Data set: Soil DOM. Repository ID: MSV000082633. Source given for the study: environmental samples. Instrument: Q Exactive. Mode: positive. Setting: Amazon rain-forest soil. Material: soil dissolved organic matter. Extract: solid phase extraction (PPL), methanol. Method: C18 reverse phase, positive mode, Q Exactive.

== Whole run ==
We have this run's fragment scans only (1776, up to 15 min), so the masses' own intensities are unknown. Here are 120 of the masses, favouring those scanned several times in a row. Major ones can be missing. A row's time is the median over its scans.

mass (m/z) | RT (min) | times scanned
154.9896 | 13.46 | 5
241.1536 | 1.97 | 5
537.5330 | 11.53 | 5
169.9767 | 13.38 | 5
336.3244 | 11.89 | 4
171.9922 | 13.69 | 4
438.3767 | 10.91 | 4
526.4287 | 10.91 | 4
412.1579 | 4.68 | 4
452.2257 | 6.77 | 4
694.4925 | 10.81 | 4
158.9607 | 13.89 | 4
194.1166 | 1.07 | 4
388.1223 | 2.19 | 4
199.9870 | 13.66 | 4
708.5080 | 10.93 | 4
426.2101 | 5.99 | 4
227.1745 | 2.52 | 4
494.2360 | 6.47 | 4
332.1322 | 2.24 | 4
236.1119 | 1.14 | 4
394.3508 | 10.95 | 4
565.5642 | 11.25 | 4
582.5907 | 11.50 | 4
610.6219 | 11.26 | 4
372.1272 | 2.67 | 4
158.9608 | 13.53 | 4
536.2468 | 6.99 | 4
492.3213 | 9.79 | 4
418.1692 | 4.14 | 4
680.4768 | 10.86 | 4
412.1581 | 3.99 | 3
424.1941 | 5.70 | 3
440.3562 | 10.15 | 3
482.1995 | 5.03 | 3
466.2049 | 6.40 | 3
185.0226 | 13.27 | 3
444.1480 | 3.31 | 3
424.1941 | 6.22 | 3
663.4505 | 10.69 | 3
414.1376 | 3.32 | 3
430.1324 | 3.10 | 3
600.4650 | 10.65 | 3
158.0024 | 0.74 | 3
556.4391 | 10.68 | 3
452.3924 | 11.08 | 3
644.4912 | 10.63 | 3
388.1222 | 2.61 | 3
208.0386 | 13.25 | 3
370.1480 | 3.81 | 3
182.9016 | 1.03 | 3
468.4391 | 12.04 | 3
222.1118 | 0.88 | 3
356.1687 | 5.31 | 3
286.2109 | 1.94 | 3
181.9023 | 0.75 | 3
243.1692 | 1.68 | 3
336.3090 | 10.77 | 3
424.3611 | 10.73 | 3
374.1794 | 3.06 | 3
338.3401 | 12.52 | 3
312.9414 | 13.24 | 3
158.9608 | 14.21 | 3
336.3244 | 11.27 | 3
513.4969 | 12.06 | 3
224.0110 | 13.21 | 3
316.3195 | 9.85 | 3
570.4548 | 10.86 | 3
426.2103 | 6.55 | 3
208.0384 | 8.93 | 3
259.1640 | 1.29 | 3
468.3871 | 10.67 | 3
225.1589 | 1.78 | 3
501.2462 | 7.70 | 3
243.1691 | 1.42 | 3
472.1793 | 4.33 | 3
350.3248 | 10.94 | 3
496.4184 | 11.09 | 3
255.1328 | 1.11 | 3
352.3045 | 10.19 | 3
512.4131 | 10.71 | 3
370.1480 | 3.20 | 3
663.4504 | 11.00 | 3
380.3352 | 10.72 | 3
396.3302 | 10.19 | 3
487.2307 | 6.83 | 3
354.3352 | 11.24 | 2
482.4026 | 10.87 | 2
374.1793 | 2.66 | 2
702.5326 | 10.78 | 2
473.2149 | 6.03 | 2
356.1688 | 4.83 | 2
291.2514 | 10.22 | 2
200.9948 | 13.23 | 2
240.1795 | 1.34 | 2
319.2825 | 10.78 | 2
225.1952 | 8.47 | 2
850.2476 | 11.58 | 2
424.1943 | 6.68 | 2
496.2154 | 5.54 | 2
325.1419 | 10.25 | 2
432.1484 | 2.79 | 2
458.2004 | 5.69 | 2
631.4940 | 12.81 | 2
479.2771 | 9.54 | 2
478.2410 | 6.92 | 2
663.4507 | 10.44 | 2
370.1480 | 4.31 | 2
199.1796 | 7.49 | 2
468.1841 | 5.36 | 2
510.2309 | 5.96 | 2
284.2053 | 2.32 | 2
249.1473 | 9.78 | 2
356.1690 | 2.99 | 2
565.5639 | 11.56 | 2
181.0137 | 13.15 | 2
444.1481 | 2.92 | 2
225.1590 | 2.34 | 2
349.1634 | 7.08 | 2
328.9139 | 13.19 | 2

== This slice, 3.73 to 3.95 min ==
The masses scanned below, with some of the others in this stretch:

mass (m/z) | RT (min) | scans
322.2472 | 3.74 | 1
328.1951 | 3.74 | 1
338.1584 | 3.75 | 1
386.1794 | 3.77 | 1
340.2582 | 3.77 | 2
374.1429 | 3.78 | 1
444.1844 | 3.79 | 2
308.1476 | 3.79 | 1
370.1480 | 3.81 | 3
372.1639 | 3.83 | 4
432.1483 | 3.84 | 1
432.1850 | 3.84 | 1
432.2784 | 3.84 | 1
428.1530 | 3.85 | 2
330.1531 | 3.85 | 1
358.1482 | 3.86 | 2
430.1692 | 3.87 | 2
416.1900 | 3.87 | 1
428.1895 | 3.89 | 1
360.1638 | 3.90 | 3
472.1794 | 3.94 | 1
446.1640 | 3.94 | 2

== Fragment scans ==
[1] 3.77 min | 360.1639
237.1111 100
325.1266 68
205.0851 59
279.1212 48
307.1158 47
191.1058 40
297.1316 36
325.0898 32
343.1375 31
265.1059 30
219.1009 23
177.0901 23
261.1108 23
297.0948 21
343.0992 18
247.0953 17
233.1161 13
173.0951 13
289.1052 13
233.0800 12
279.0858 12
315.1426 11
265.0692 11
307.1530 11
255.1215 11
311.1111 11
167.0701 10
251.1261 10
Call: Likely formula C16H22O8 ([M+NH4]+, ion C16H26NO8+). Confidence 0.95.

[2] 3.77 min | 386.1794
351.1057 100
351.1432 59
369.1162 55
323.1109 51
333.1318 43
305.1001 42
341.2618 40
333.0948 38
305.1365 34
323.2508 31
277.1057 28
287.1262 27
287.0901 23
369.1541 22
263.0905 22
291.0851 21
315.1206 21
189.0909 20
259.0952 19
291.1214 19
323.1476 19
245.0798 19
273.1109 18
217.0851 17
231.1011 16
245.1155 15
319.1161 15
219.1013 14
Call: Assigned product ions: 351.1432 C18H23O7+, 333.1318 C18H21O6+, 323.1109 C16H19O7+, 305.1365 C17H21O5+, 305.1001 C16H17O6+, 277.1057 C15H17O5+. Likely formula C18H24O8 ([M+NH4]+, ion C18H28NO8+). Confidence 0.96.

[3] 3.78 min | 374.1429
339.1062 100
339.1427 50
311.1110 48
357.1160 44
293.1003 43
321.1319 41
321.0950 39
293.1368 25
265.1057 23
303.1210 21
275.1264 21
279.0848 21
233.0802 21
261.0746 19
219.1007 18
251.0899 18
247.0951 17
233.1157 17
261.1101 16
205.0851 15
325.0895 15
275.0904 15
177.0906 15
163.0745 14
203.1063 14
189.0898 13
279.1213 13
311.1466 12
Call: Likely formula C16H20O9 ([M+NH4]+, ion C16H24NO9+). Confidence 0.97.

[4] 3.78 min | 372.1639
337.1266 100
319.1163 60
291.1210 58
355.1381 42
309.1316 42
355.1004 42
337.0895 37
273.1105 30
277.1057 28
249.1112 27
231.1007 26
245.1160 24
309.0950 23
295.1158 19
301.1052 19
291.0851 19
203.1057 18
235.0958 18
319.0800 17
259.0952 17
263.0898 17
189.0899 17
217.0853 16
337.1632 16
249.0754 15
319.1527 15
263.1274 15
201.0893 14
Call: Likely formula C17H22O8 ([M+NH4]+, ion C17H26NO8+). Confidence 0.94.

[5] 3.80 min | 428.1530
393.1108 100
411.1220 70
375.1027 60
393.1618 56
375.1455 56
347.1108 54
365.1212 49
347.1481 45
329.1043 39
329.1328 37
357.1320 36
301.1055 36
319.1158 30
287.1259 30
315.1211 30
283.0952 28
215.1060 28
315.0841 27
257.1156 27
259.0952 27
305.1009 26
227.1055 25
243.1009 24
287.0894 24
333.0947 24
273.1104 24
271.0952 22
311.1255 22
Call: Assigned ions: 365.1212 C18H21O8+, 347.1108 C18H19O7+, 301.1055 C17H17O5+. Likely formula C19H22O10 ([M+NH4]+, ion C19H26NO10+). Confidence 0.87.

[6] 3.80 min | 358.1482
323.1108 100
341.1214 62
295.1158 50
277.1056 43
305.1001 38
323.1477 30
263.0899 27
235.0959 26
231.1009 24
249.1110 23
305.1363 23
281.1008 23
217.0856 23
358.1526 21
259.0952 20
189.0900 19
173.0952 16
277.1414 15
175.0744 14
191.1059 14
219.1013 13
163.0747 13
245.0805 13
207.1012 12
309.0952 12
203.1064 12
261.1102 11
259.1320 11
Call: Likely formula C16H20O8 ([M+NH4]+, ion C16H24NO8+). Confidence 0.94.

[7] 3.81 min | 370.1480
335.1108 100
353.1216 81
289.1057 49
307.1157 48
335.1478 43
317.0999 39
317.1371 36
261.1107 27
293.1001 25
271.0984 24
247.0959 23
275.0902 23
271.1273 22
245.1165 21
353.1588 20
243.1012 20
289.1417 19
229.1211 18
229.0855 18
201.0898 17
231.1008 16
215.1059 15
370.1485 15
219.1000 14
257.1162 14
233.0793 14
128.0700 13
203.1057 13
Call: Fragment formulas: 353.1216 C17H21O8+, 335.1108 C17H19O7+, 317.0999 C17H17O6+, 307.1157 C16H19O6+, 289.1057 C16H17O5+, 261.1107 C15H17O4+. Likely formula C17H20O8 ([M+NH4]+, ion C17H24NO8+). Confidence 0.85.

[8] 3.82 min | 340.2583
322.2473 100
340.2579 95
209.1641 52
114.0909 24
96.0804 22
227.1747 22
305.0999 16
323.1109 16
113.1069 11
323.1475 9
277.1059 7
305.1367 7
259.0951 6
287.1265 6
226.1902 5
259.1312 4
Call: Tentatively O=C1CCCCCNC(=O)CCCCCNC(=O)CCCCCN1 (C18H33N3O3, [M+H]+). Confidence 0.68.
Candidates, with the chance of each: 68% O=C1CCCCCNC(=O)CCCCCNC(=O)CCCCCN1 as [M+H]+; 3% 6-[6-(6-aminohexanoylamino)hexanoylamino]hexanoic acid, NCCCCCC(=O)NCCCCCC(=O)NCCCCCC(=O)O as [M+H-H2O]+; 29% none of these

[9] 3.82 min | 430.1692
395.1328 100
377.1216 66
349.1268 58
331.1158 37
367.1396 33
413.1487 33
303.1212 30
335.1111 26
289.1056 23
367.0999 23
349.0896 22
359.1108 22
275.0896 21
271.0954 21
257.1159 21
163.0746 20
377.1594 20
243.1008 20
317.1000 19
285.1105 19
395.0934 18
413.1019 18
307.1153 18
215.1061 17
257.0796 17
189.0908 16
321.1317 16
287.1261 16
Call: Likely formula C19H24O10 ([M+NH4]+, ion C19H28NO10+). Confidence 0.92.

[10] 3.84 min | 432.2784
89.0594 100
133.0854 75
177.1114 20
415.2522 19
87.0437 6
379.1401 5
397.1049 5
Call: Assigned product ions: 177.1114 C8H17O4+, 133.0854 C6H13O3+, 89.0594 C4H9O2+. [M+NH4]+ of C18H38O10, probably Nonaethylene glycol, OCCOCCOCCOCCOCCOCCOCCOCCOCCO. Confidence 0.86.
Candidates for C18H38O10 [M+NH4]+, with the chance of each: 86% Nonaethylene glycol, OCCOCCOCCOCCOCCOCCOCCOCCOCCO; 14% none of these

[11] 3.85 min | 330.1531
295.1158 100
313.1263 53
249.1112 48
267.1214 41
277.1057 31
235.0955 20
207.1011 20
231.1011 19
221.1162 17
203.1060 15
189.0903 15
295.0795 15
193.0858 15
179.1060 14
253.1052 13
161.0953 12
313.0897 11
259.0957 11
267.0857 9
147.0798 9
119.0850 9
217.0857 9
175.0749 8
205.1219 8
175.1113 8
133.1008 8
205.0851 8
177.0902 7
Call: Likely formula C15H20O7 ([M+NH4]+, ion C15H24NO7+). Confidence 0.98.

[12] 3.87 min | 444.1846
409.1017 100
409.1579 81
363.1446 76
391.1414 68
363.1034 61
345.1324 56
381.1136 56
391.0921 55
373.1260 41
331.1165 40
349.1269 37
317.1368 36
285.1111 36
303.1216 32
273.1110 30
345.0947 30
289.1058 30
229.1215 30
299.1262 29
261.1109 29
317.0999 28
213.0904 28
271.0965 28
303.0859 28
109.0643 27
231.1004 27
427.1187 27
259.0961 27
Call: Likely formula C20H26O10 ([M+NH4]+, ion C20H30NO10+). A better scan would help confirm this. Confidence 0.89.

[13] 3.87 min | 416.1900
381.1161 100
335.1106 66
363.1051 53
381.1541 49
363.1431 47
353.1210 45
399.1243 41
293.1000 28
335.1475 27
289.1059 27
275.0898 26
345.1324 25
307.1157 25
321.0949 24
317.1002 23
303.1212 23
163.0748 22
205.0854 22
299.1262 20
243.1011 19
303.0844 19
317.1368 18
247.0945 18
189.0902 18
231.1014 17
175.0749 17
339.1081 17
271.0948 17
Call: Assigned ions: 381.1541 C19H25O8+, 335.1106 C17H19O7+. Likely formula C19H26O9 ([M+NH4]+, ion C19H30NO9+). Confidence 0.93.

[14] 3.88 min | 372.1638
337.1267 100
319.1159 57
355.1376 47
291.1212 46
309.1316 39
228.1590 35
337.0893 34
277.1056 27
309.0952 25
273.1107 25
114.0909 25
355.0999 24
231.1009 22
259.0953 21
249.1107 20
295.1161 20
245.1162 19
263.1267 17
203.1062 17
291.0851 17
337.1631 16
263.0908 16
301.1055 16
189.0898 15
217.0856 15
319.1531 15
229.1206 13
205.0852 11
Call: Peaks explained: 355.1376 C17H23O8+, 337.1267 C17H21O7+, 319.1159 C17H19O6+. The ion is C17H26NO8+. Confidence 1.00.

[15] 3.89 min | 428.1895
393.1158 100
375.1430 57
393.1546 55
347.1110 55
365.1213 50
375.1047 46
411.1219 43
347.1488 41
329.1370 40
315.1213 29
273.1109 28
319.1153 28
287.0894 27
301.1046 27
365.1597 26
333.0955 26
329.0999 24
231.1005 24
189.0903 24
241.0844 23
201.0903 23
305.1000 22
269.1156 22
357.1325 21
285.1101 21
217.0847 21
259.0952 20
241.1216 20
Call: Peaks explained: 375.1430 C20H23O7+, 365.1213 C18H21O8+, 347.1488 C19H23O6+, 347.1110 C18H19O7+, 329.1370 C19H21O5+, 315.1213 C18H19O5+. Likely formula C20H26O9 ([M+NH4]+, ion C20H30NO9+). Confidence 0.90.

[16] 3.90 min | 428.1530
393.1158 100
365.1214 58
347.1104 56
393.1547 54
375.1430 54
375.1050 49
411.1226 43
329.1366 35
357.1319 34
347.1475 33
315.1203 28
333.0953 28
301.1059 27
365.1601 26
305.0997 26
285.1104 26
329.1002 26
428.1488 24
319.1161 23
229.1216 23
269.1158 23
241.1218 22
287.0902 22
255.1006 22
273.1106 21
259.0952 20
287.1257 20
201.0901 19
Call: Fragment formulas: 393.1158 C19H21O9+, 365.1214 C18H21O8+. Likely formula C19H22O10 ([M+NH4]+, ion C19H26NO10+). Confidence 0.87.

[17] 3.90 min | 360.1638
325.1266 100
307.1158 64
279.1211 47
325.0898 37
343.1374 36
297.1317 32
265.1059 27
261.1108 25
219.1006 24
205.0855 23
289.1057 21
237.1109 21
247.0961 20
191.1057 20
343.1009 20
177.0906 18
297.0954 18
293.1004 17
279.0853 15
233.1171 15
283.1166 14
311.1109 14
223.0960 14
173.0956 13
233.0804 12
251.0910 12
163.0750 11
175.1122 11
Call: Peaks explained: 325.1266 C16H21O7+, 307.1158 C16H19O6+. Likely formula C16H22O8 ([M+NH4]+, ion C16H26NO8+). Confidence 0.97.

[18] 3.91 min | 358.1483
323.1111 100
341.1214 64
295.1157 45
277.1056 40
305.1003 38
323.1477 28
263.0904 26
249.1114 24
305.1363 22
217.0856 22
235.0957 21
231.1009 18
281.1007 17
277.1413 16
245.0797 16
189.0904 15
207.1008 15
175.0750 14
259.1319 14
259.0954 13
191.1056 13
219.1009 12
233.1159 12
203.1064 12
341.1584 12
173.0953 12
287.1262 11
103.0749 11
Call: Likely formula C16H20O8 ([M+NH4]+, ion C16H24NO8+). Confidence 0.96.

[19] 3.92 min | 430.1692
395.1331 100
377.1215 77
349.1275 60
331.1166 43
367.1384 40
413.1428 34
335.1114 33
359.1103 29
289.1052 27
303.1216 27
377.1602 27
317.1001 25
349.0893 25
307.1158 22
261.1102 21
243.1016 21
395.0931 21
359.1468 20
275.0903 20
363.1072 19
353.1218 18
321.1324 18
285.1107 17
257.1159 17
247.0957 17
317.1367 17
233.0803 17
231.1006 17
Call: Assigned ions: 395.1331 C19H23O9+, 377.1215 C19H21O8+, 349.1275 C18H21O7+, 331.1166 C18H19O6+. Likely formula C19H24O10 ([M+NH4]+, ion C19H28NO10+). Confidence 0.93.

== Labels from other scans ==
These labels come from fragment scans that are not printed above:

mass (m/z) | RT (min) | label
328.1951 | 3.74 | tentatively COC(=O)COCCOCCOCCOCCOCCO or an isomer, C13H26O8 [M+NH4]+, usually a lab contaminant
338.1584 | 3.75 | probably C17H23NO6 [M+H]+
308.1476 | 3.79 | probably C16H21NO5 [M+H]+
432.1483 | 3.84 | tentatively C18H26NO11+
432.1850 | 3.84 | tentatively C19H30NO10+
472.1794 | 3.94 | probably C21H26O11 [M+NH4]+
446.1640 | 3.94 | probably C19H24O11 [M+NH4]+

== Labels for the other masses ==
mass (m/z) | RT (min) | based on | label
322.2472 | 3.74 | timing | probably [M+H-H2O]+ of the molecule that gives 340.2582 (tentatively O=C1CCCCCNC(=O)CCCCCNC(=O)CCCCCN1), usually a lab contaminant
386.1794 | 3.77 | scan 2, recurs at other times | probably C18H24O8 [M+NH4]+ (perhaps background, or a peak's tail)
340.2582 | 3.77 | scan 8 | tentatively O=C1CCCCCNC(=O)CCCCCNC(=O)CCCCCN1, C18H33N3O3 [M+H]+, usually a lab contaminant
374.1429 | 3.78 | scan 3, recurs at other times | probably C16H20O9 [M+NH4]+ (perhaps background, or a peak's tail)
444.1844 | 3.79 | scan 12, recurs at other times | probably C20H26O10 [M+NH4]+ (perhaps background, or a peak's tail)
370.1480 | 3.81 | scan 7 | probably C17H20O8 [M+NH4]+
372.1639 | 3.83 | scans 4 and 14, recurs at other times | probably C17H22O8 [M+NH4]+ (perhaps background, or a peak's tail)
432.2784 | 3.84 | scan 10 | likely Nonaethylene glycol, C18H38O10 [M+NH4]+, usually a lab contaminant
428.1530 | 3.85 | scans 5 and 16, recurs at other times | probably C19H22O10 [M+NH4]+ (perhaps background, or a peak's tail)
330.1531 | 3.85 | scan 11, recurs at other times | probably C15H20O7 [M+NH4]+ (perhaps background, or a peak's tail)
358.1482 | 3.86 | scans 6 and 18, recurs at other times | probably C16H20O8 [M+NH4]+ (perhaps background, or a peak's tail)
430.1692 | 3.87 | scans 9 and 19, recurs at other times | probably C19H24O10 [M+NH4]+ (perhaps background, or a peak's tail)
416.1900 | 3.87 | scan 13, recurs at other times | probably C19H26O9 [M+NH4]+ (perhaps background, or a peak's tail)
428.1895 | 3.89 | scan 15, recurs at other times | probably C20H26O9 [M+NH4]+ (perhaps background, or a peak's tail)
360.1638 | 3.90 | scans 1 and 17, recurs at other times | probably C16H22O8 [M+NH4]+ (perhaps background, or a peak's tail)

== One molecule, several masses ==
- At 3.77 min, 2 masses probably come from one molecule, tentatively O=C1CCCCCNC(=O)CCCCCNC(=O)CCCCCN1 (C18H33N3O3), usually a lab contaminant: 340.2582 [M+H]+ and 322.2472 [M+H-H2O]+.